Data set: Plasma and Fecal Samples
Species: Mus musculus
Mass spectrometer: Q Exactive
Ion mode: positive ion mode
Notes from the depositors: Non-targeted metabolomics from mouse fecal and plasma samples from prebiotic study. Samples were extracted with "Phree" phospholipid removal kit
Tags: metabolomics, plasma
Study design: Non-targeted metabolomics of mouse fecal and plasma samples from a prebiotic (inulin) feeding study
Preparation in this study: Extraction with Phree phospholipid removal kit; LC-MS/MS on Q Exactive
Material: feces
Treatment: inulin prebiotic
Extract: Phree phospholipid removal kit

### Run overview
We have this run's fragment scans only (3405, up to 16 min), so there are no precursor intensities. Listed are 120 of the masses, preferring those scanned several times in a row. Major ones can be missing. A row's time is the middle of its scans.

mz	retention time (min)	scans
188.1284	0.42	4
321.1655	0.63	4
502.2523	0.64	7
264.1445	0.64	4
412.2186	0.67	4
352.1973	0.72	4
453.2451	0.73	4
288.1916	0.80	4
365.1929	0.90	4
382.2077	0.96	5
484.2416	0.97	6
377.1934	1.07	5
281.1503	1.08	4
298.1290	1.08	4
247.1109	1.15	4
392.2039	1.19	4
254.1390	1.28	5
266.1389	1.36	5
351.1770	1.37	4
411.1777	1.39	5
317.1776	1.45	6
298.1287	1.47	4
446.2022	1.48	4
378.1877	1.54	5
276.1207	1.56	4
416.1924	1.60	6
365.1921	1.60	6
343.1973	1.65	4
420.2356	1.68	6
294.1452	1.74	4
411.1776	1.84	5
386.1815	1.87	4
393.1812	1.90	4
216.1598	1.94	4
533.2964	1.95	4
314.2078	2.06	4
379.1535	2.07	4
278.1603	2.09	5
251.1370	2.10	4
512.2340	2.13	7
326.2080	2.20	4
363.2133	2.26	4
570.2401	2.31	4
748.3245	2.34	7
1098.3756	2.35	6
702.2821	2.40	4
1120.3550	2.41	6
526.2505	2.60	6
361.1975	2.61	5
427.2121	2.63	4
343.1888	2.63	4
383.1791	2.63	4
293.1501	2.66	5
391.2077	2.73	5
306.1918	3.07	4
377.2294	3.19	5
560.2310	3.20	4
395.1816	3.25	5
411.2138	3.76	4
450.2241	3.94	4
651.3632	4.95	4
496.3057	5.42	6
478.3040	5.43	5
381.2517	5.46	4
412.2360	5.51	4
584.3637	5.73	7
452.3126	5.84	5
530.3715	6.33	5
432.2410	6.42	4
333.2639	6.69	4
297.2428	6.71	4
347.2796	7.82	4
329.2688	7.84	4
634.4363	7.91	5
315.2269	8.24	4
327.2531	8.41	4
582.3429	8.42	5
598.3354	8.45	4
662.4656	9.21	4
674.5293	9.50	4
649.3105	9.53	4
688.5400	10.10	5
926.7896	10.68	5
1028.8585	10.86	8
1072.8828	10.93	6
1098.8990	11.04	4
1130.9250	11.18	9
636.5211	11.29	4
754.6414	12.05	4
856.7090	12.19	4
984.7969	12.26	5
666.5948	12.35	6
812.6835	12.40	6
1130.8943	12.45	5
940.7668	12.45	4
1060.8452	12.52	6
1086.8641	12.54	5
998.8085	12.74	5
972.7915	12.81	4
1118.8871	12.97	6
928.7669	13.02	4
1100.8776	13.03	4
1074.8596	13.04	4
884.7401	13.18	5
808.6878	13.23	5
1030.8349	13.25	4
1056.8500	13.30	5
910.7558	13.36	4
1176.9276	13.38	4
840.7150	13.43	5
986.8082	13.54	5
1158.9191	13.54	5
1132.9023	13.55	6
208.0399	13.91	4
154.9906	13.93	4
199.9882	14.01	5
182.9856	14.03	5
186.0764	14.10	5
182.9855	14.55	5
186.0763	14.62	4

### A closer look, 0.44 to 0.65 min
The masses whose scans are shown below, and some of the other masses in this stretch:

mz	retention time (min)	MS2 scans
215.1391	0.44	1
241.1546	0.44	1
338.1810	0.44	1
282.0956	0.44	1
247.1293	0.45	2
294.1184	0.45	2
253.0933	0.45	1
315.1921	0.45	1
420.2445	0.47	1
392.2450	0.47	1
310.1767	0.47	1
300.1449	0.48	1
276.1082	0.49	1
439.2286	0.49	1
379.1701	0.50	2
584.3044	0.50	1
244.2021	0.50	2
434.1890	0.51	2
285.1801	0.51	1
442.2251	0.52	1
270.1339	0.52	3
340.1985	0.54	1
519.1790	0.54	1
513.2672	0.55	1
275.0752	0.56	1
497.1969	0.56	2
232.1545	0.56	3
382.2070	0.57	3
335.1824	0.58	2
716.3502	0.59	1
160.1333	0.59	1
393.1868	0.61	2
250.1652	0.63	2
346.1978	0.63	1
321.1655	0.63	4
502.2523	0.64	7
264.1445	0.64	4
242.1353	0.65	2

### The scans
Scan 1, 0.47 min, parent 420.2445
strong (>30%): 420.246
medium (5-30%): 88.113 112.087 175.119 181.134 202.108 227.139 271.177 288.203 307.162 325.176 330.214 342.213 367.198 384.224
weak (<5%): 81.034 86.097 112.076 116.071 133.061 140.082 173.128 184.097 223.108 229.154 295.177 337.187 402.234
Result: Tentative formulas, best first: C17H34N5O7+, score 0.13. Losses from the precursor: H2O to 402.234, 2 H2O to 384.224, C5H8O4 to 288.203. Small ions: 140.082 C6H10N3O+, 116.071 C5H10NO2+, 112.076 C6H10NO+, 88.113 C5H14N+, 86.097 C5H12N+, 81.034 C5H5O+.

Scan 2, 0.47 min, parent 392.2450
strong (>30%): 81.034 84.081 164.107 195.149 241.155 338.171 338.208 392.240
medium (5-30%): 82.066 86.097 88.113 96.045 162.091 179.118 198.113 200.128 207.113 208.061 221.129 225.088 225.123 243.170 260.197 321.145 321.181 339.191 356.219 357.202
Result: Ion formula probably C22H34NO5+. This spectrum alone may not be enough to confirm it. Confidence 0.55.
Peaks:
  392.240 = C22H34NO5+ (precursor)
  338.208 = C19H30O5+•
  208.061 = C10H10NO4+ (loss of C12H24O)
  200.128 = C10H18NO3+ (loss of C12H16O2)
  198.113 = C10H16NO3+ (loss of C12H18O2)
  164.107 = C10H14NO+
  162.091 = C10H12NO+
  96.045 = C5H6NO+
  88.113 = C5H14N+
  86.097 = C5H12N+
  84.081 = C5H10N+
  82.066 = C5H8N+
  81.034 = C5H5O+

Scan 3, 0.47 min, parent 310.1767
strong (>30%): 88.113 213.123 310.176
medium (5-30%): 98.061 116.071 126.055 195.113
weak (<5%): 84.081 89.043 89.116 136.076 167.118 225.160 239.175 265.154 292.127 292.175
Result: [M+H]+ of C15H23N3O4; probably Pro-Pro-Pro, O=C(O)C1CCCN1C(=O)C1CCCN1C(=O)C1CCCN1 or a near isomer. Confidence 0.74.
Peaks:
  310.176 = C15H24N3O4+ (precursor)
  213.123 = C10H17N2O3+ (loss of C5H7NO)
  195.113 = C10H15N2O2+ (loss of C5H9NO2)
  167.118 = C9H15N2O+ (loss of C6H9NO3)
  126.055 = C6H8NO2+ (loss of C9H16N2O2)
  116.071 = C5H10NO2+ (loss of C10H14N2O2)
  98.061 = C5H8NO+
  88.113 = C5H14N+

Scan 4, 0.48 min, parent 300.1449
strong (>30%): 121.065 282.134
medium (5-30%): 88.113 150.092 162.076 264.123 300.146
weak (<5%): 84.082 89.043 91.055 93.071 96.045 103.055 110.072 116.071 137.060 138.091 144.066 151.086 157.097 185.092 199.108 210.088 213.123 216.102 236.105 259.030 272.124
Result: Ion C14H22NO6+, likely [M+H]+ of C14H21NO6; structure open. Confidence 0.97.
Candidates for C14H21NO6 [M+H]+, with the chance of each:
  Oc1ccc(CCNCC2(O)OCC(O)C(O)C2O)cc1 (in silico) (0.06)
  OCC1OC(O)(CNCCc2ccc(O)cc2)C(O)C1O (in silico) (0.05)
  not listed (0.89)
Peaks:
  300.146 = C14H22NO6+ (precursor)
  282.134 = C14H20NO5+ (loss of H2O)
  264.123 = C14H18NO4+ (loss of 2 H2O)
  162.076 = C6H12NO4+ (loss of C8H10O2)
  150.092 = C9H12NO+ (loss of C5H10O5)
  144.066 = C6H10NO3+ (loss of C8H12O3)
  121.065 = C8H9O+ (loss of C6H13NO5)
  116.071 = C5H10NO2+ (loss of C9H12O4)
  88.113 = C5H14N+

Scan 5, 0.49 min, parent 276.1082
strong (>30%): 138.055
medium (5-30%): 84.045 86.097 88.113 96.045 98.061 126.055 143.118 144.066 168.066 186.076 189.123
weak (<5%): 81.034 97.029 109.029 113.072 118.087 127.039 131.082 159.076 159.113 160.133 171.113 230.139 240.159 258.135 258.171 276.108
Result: The ion is C11H18NO7+. Confidence 1.00. Likely class: Organooxygen compounds.
Peaks:
  276.108 = C11H18NO7+ (precursor)
  186.076 = C8H12NO4+ (loss of C3H6O3)
  168.066 = C8H10NO3+ (loss of C3H8O4)
  144.066 = C6H10NO3+ (loss of C5H8O4)
  138.055 = C7H8NO2+ (loss of C4H10O5)
  126.055 = C6H8NO2+ (loss of C5H10O5)
  98.061 = C5H8NO+ (loss of C6H10O6)
  96.045 = C5H6NO+ (loss of C6H12O6)
  88.113 = C5H14N+ (loss of C6H4O7)
  86.097 = C5H12N+ (loss of C6H6O7)
  84.045 = C4H6NO+ (loss of C7H12O6)

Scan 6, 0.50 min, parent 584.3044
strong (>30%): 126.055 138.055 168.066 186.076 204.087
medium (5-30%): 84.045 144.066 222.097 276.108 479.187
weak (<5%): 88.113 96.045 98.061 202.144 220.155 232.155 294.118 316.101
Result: Tentative formulas, best first: C27H47NNaO11+, score 0.20. Small ions: 144.066 C6H10NO3+, 138.055 C7H8NO2+, 126.055 C6H8NO2+, 84.045 C4H6NO+.

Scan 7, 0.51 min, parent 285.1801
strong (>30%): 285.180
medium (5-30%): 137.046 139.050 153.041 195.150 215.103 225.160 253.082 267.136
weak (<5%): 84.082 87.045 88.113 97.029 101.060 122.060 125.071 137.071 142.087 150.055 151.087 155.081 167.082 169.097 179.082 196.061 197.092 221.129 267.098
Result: Ion C14H25N2O4+, likely [M+H]+ of C14H24N2O4; structure open. Confidence 0.74.
Peaks:
  285.180 = C14H25N2O4+ (precursor)
  225.160 = C12H21N2O2+ (loss of C2H4O2)
  221.129 = C12H17N2O2+
  215.103 = C9H15N2O4+ (loss of C5H10)
  197.092 = C9H13N2O3+ (loss of C5H12O)
  195.150 = C11H19N2O+ (loss of C3H6O3)
  169.097 = C8H13N2O2+ (loss of C6H12O2)
  167.082 = C8H11N2O2+ (loss of C6H14O2)
  155.081 = C7H11N2O2+ (loss of C7H14O2)
  151.087 = C8H11N2O+ (loss of C6H14O3)
  150.055 = C8H8NO2+
  142.087 = C7H12NO2+ (loss of C7H13NO2)
  139.050 = C6H7N2O2+ (loss of C8H18O2)
  137.071 = C7H9N2O+ (loss of C7H16O3)
  125.071 = C6H9N2O+ (loss of C8H16O3)
  122.060 = C7H8NO+ (loss of C7H17NO3)
  101.060 = C5H9O2+ (loss of C9H16N2O2)
  97.029 = C5H5O2+ (loss of C9H20N2O2)
  88.113 = C5H14N+ (loss of C9H11NO4)
  87.045 = C4H7O2+ (loss of C10H18N2O2)
  84.082 = C5H10N+

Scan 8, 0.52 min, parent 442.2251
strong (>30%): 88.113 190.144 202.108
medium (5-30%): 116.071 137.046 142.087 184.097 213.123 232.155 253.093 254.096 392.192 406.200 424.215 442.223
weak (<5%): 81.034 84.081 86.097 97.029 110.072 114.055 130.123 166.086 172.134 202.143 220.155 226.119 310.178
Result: Small ions: 142.087 C7H12NO2+, 137.046 C5H5N4O+, 116.071 C5H10NO2+, 88.113 C5H14N+.

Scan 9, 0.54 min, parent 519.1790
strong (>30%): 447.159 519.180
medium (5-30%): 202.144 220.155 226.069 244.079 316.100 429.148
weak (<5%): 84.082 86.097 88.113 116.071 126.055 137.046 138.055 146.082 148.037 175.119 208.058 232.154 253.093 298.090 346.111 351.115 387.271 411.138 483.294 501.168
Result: [M+Na]+ of C19H32N2O13, probably (NAG)(NAM)-None, CC(=O)NC1C(OC2C(CO)OC(O)C(NC(C)=O)C2OC(C)C(=O)O)OC(CO)C(O)C1O. Confidence 0.73. Likely class: Organooxygen compounds.
Candidates for C19H32N2O13 [M+Na]+, with the chance of each:
  (NAG)(NAM)-None, CC(=O)NC1C(OC2C(CO)OC(O)C(NC(C)=O)C2OC(C)C(=O)O)OC(CO)C(O)C1O (0.73)
  CC(=O)NC(C=O)C(OC(C)C(=O)O)C(OC1OC(CO)C(O)C(O)C1NC(C)=O)C(O)CO (0.10)
  beta-MurNAc-(1->4)-GlcpNAc, CC(=O)NC1C(O)OC(CO)C(OC2OC(CO)C(O)C(OC(C)C(=O)O)C2NC(C)=O)C1O (0.03)
  not listed (0.14)
Peaks:
  519.180 = C19H32N2NaO13+ (precursor)
  501.168 = C19H30N2NaO12+ (loss of H2O)
  447.159 = C16H28N2NaO11+ (loss of C3H4O2)
  429.148 = C16H26N2NaO10+ (loss of C3H6O3)
  411.138 = C16H24N2NaO9+ (loss of C3H8O4)
  346.111 = C12H21NNaO9+ (loss of C7H11NO4)
  316.100 = C11H19NNaO8+
  298.090 = C11H17NNaO7+
  244.079 = C8H15NNaO6+
  232.154 = C11H22NO4+
  226.069 = C8H13NNaO5+
  220.155 = C10H22NO4+
  208.058 = C8H11NNaO4+
  202.144 = C10H20NO3+
  148.037 = C6H7NNaO2+
  138.055 = C7H8NO2+
  137.046 = C4H9O5+

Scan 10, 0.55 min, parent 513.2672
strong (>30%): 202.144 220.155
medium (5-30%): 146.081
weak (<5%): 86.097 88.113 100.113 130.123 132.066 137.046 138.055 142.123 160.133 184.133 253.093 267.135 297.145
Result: Small ions: 146.081 C6H12NO3+.

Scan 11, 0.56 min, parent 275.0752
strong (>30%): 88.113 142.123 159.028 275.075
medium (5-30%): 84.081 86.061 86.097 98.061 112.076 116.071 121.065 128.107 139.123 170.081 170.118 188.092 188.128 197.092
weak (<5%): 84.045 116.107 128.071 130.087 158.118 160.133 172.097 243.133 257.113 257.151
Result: The ion is C10H12N4NaO4+. This scan alone may not settle the call.

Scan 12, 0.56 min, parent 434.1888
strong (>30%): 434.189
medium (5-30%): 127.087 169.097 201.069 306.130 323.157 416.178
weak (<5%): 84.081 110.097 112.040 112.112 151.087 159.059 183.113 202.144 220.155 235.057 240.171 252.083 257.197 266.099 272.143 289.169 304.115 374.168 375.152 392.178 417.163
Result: Ion C17H32N5O4S2+, likely [M+H]+ of C17H31N5O4S2; structure open. Confidence 0.86. Likely class: Carboxylic acids and derivatives.
Peaks:
  434.189 = C17H32N5O4S2+ (precursor)
  417.163 = C17H29N4O4S2+ (loss of NH3)
  416.178 = C17H30N5O3S2+ (loss of H2O)
  392.178 = C15H30N5O3S2+ (loss of C2H2O)
  375.152 = C15H27N4O3S2+ (loss of C2H5NO)
  374.168 = C15H28N5O2S2+ (loss of C2H4O2)
  323.157 = C12H27N4O2S2+ (loss of C5H5NO2)
  306.130 = C12H24N3O2S2+ (loss of C5H8N2O2)
  304.115 = C12H22N3O2S2+ (loss of C5H10N2O2)
  289.169 = C12H25N4O2S+ (loss of C5H7NO2S)
  272.143 = C12H22N3O2S+ (loss of C5H10N2O2S)
  266.099 = C9H20N3O2S2+ (loss of C8H12N2O2)
  257.197 = C12H25N4O2+ (loss of C5H7NO2S2)
  240.171 = C12H22N3O2+ (loss of C5H10N2O2S2)
  220.155 = C10H22NO4+
  202.144 = C10H20NO3+
  201.069 = C8H13N2O2S+
  183.113 = C9H15N2O2+
  169.097 = C8H13N2O2+
  159.059 = C6H11N2OS+
  151.087 = C8H11N2O+
  127.087 = C6H11N2O+
  112.112 = C7H14N+
  112.040 = C5H6NO2+
  110.097 = C7H12N+
  84.081 = C5H10N+

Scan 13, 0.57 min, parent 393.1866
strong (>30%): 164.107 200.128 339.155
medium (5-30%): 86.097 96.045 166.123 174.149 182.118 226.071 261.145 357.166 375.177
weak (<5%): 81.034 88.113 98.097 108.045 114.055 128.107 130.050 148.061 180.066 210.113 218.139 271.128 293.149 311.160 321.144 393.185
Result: Ion formula probably C16H29N2O9+. Confidence 0.59.
Candidates for C16H28N2O9 [M+H]+, with the chance of each:
  CC(C)CC(NCC1(O)OCC(O)C1O)C(=O)NC(CCC(=O)O)C(=O)O (in silico) (0.12)
  not listed (0.88)
Peaks:
  393.185 = C16H29N2O9+ (precursor)
  375.177 = C16H27N2O8+ (loss of H2O)
  357.166 = C16H25N2O7+ (loss of 2 H2O)
  339.155 = C16H23N2O6+ (loss of 3 H2O)
  261.145 = C11H21N2O5+ (loss of C5H8O4)
  218.139 = C10H20NO4+ (loss of C6H9NO5)
  200.128 = C10H18NO3+ (loss of C6H11NO6)
  182.118 = C10H16NO2+
  174.149 = C9H20NO2+
  166.123 = C10H16NO+
  164.107 = C10H14NO+
  96.045 = C5H6NO+
  86.097 = C5H12N+

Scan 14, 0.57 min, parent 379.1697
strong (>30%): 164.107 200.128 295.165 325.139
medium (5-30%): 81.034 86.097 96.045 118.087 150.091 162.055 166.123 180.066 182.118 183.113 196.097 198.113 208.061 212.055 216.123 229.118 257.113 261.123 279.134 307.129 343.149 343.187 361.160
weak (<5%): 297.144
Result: Ion formula probably C15H27N2O9+. This scan alone may not settle the call. Confidence 0.67.
Candidates for C15H26N2O9 [M+H]+, with the chance of each:
  CC(C)C(NCC1(O)OCC(O)C1O)C(=O)NC(CCC(=O)O)C(=O)O (in silico) (0.11)
  not listed (0.89)
Peaks:
  361.160 = C15H25N2O8+ (loss of H2O)
  343.149 = C15H23N2O7+ (loss of 2 H2O)
  325.139 = C15H21N2O6+ (loss of 3 H2O)
  307.129 = C15H19N2O5+
  297.144 = C14H21N2O5+
  279.134 = C14H19N2O4+
  261.123 = C14H17N2O3+
  257.113 = C11H17N2O5+ (loss of C4H10O4)
  229.118 = C10H17N2O4+ (loss of C5H10O5)
  216.123 = C10H18NO4+ (loss of C5H9NO5)
  208.061 = C10H10NO4+
  200.128 = C10H18NO3+ (loss of C5H9NO6)
  198.113 = C10H16NO3+ (loss of C5H11NO6)
  196.097 = C10H14NO3+ (loss of C5H13NO6)
  183.113 = C9H15N2O2+ (loss of C6H12O7)
  182.118 = C10H16NO2+ (loss of C5H11NO7)
  180.066 = C9H10NO3+
  166.123 = C10H16NO+
  164.107 = C10H14NO+
  162.055 = C9H8NO2+
  150.091 = C9H12NO+
  118.087 = C5H12NO2+
  96.045 = C5H6NO+
  86.097 = C5H12N+
  81.034 = C5H5O+

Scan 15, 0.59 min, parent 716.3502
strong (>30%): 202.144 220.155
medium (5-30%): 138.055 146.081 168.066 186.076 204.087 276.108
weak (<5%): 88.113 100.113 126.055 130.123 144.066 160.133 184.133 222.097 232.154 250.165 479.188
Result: Tentative formulas, best first: C34H54NO15+, score 0.79. The first would be C34H50O15 as [M+NH4]+. Under C34H54NO15+: peaks explained: 276.108 C11H18NO7+, 232.154 C11H22NO4+, 220.155 C10H22NO4+, 204.087 C8H14NO5+, 202.144 C10H20NO3+, 186.076 C8H12NO4+, 168.066 C8H10NO3+.

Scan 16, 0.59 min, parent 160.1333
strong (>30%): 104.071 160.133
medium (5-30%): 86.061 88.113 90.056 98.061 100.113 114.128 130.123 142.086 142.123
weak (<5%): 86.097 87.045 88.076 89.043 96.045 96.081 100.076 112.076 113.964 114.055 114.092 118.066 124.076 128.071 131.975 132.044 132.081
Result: The ion is C8H18NO2+. Confidence 1.00.
Peaks:
  160.133 = C8H18NO2+ (precursor)
  142.123 = C8H16NO+ (loss of H2O)
  130.123 = C7H16NO+ (loss of CH2O)
  114.128 = C7H16N+ (loss of CH2O2)
  114.092 = C6H12NO+ (loss of C2H6O)
  104.071 = C4H10NO2+ (loss of C4H8)
  100.113 = C6H14N+ (loss of C2H4O2)
  100.076 = C5H10NO+ (loss of C3H8O)
  98.061 = C5H8NO+
  90.056 = C3H8NO2+ (loss of C5H10)
  88.113 = C5H14N+ (loss of C3H4O2)
  88.076 = C4H10NO+ (loss of C4H8O)
  87.045 = C4H7O2+ (loss of C4H11N)
  86.061 = C4H8NO+ (loss of C4H10O)

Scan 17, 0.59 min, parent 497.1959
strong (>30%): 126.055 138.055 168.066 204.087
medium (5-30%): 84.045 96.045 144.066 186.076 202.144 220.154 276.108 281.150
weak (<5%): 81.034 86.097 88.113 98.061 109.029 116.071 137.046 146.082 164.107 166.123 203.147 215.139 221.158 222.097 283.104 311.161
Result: Elutes with scan 9, and together they fit one molecule, C19H32N2O13, as [M+Na]+ there and [M+H]+ here. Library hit: (NAG)(NAM)-None; C19H32N2O13; [M+H]+; CC(=O)NC1C(OC2C(CO)OC(O)C(NC(C)=O)C2OC(C)C(=O)O)OC(CO)C(O)C1O.
Peaks:
  276.108 = C11H18NO7+ from *C1C(CO)OC(O)C(NC(C)=O)C1OC(C)C(=O)O
  204.087 = C8H14NO5+ HexNAc oxonium
  186.076 = C8H12NO4+
  168.066 = C8H10NO3+
  144.066 = C6H10NO3+
  138.055 = C7H8NO2+
  126.055 = C6H8NO2+
  98.061 = C5H8NO+
  84.045 = C4H6NO+

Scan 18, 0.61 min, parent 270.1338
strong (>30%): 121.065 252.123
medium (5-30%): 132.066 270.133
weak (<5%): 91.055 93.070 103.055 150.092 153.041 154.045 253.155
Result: Ion C13H20NO5+, likely [M+H]+ of C13H19NO5; structure open. Confidence 0.99.
Peaks:
  270.133 = C13H20NO5+ (precursor)
  252.123 = C13H18NO4+ (loss of H2O)
  132.066 = C5H10NO3+ (loss of C8H10O2)
  121.065 = C8H9O+ (loss of C5H11NO4)

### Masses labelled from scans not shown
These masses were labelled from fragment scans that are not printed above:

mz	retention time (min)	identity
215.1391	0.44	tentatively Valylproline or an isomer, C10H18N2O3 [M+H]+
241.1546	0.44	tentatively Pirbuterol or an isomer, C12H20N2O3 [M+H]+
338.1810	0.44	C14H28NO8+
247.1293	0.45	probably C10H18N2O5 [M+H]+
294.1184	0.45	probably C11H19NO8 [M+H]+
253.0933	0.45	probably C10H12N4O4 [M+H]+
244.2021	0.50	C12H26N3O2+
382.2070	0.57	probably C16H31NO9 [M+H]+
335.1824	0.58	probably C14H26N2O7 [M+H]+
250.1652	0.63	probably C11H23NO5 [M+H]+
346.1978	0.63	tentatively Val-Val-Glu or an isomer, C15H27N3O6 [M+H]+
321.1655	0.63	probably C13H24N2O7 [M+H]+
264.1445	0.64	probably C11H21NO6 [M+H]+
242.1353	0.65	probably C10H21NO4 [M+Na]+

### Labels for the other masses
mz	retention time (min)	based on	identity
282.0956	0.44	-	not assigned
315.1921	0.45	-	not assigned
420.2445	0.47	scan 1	not assigned
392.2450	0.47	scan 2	tentatively C22H34NO5+
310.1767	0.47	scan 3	likely Pro-Pro-Pro or an isomer, C15H23N3O4 [M+H]+
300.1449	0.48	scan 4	probably C14H21NO6 [M+H]+
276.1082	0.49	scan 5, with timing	probably [M+H-H2O]+ of the molecule that gives 294.1184 (C11H19NO8)
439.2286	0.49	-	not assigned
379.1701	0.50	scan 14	tentatively C15H27N2O9+
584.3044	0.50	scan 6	not assigned
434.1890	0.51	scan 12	probably C17H31N5O4S2 [M+H]+
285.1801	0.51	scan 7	probably C14H24N2O4 [M+H]+
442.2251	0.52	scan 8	not assigned
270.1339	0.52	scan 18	probably C13H19NO5 [M+H]+
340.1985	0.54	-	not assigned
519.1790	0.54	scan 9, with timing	probably [M+Na]+ of the molecule that gives 497.1969 (putatively (NAG)(NAM)-None)
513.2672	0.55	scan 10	not assigned
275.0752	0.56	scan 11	probably C10H12N4NaO4+
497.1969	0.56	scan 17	putatively (NAG)(NAM)-None, C19H32N2O13 [M+H]+
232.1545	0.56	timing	probably [M+H-H2O]+ of the molecule that gives 250.1652 (C11H23NO5)
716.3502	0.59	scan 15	not assigned
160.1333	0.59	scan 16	C8H18NO2+
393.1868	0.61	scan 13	tentatively C16H29N2O9+
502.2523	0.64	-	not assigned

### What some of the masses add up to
- At 0.45 min, 2 masses probably come from one molecule, C11H19NO8: 294.1184 [M+H]+ and 276.1082 [M+H-H2O]+.
- At 0.56 min, 2 masses probably come from one molecule, putatively (NAG)(NAM)-None (C19H32N2O13): 497.1969 [M+H]+ and 519.1790 [M+Na]+.
- At 0.63 min, 2 masses probably come from one molecule, C11H23NO5: 250.1652 [M+H]+ and 232.1545 [M+H-H2O]+.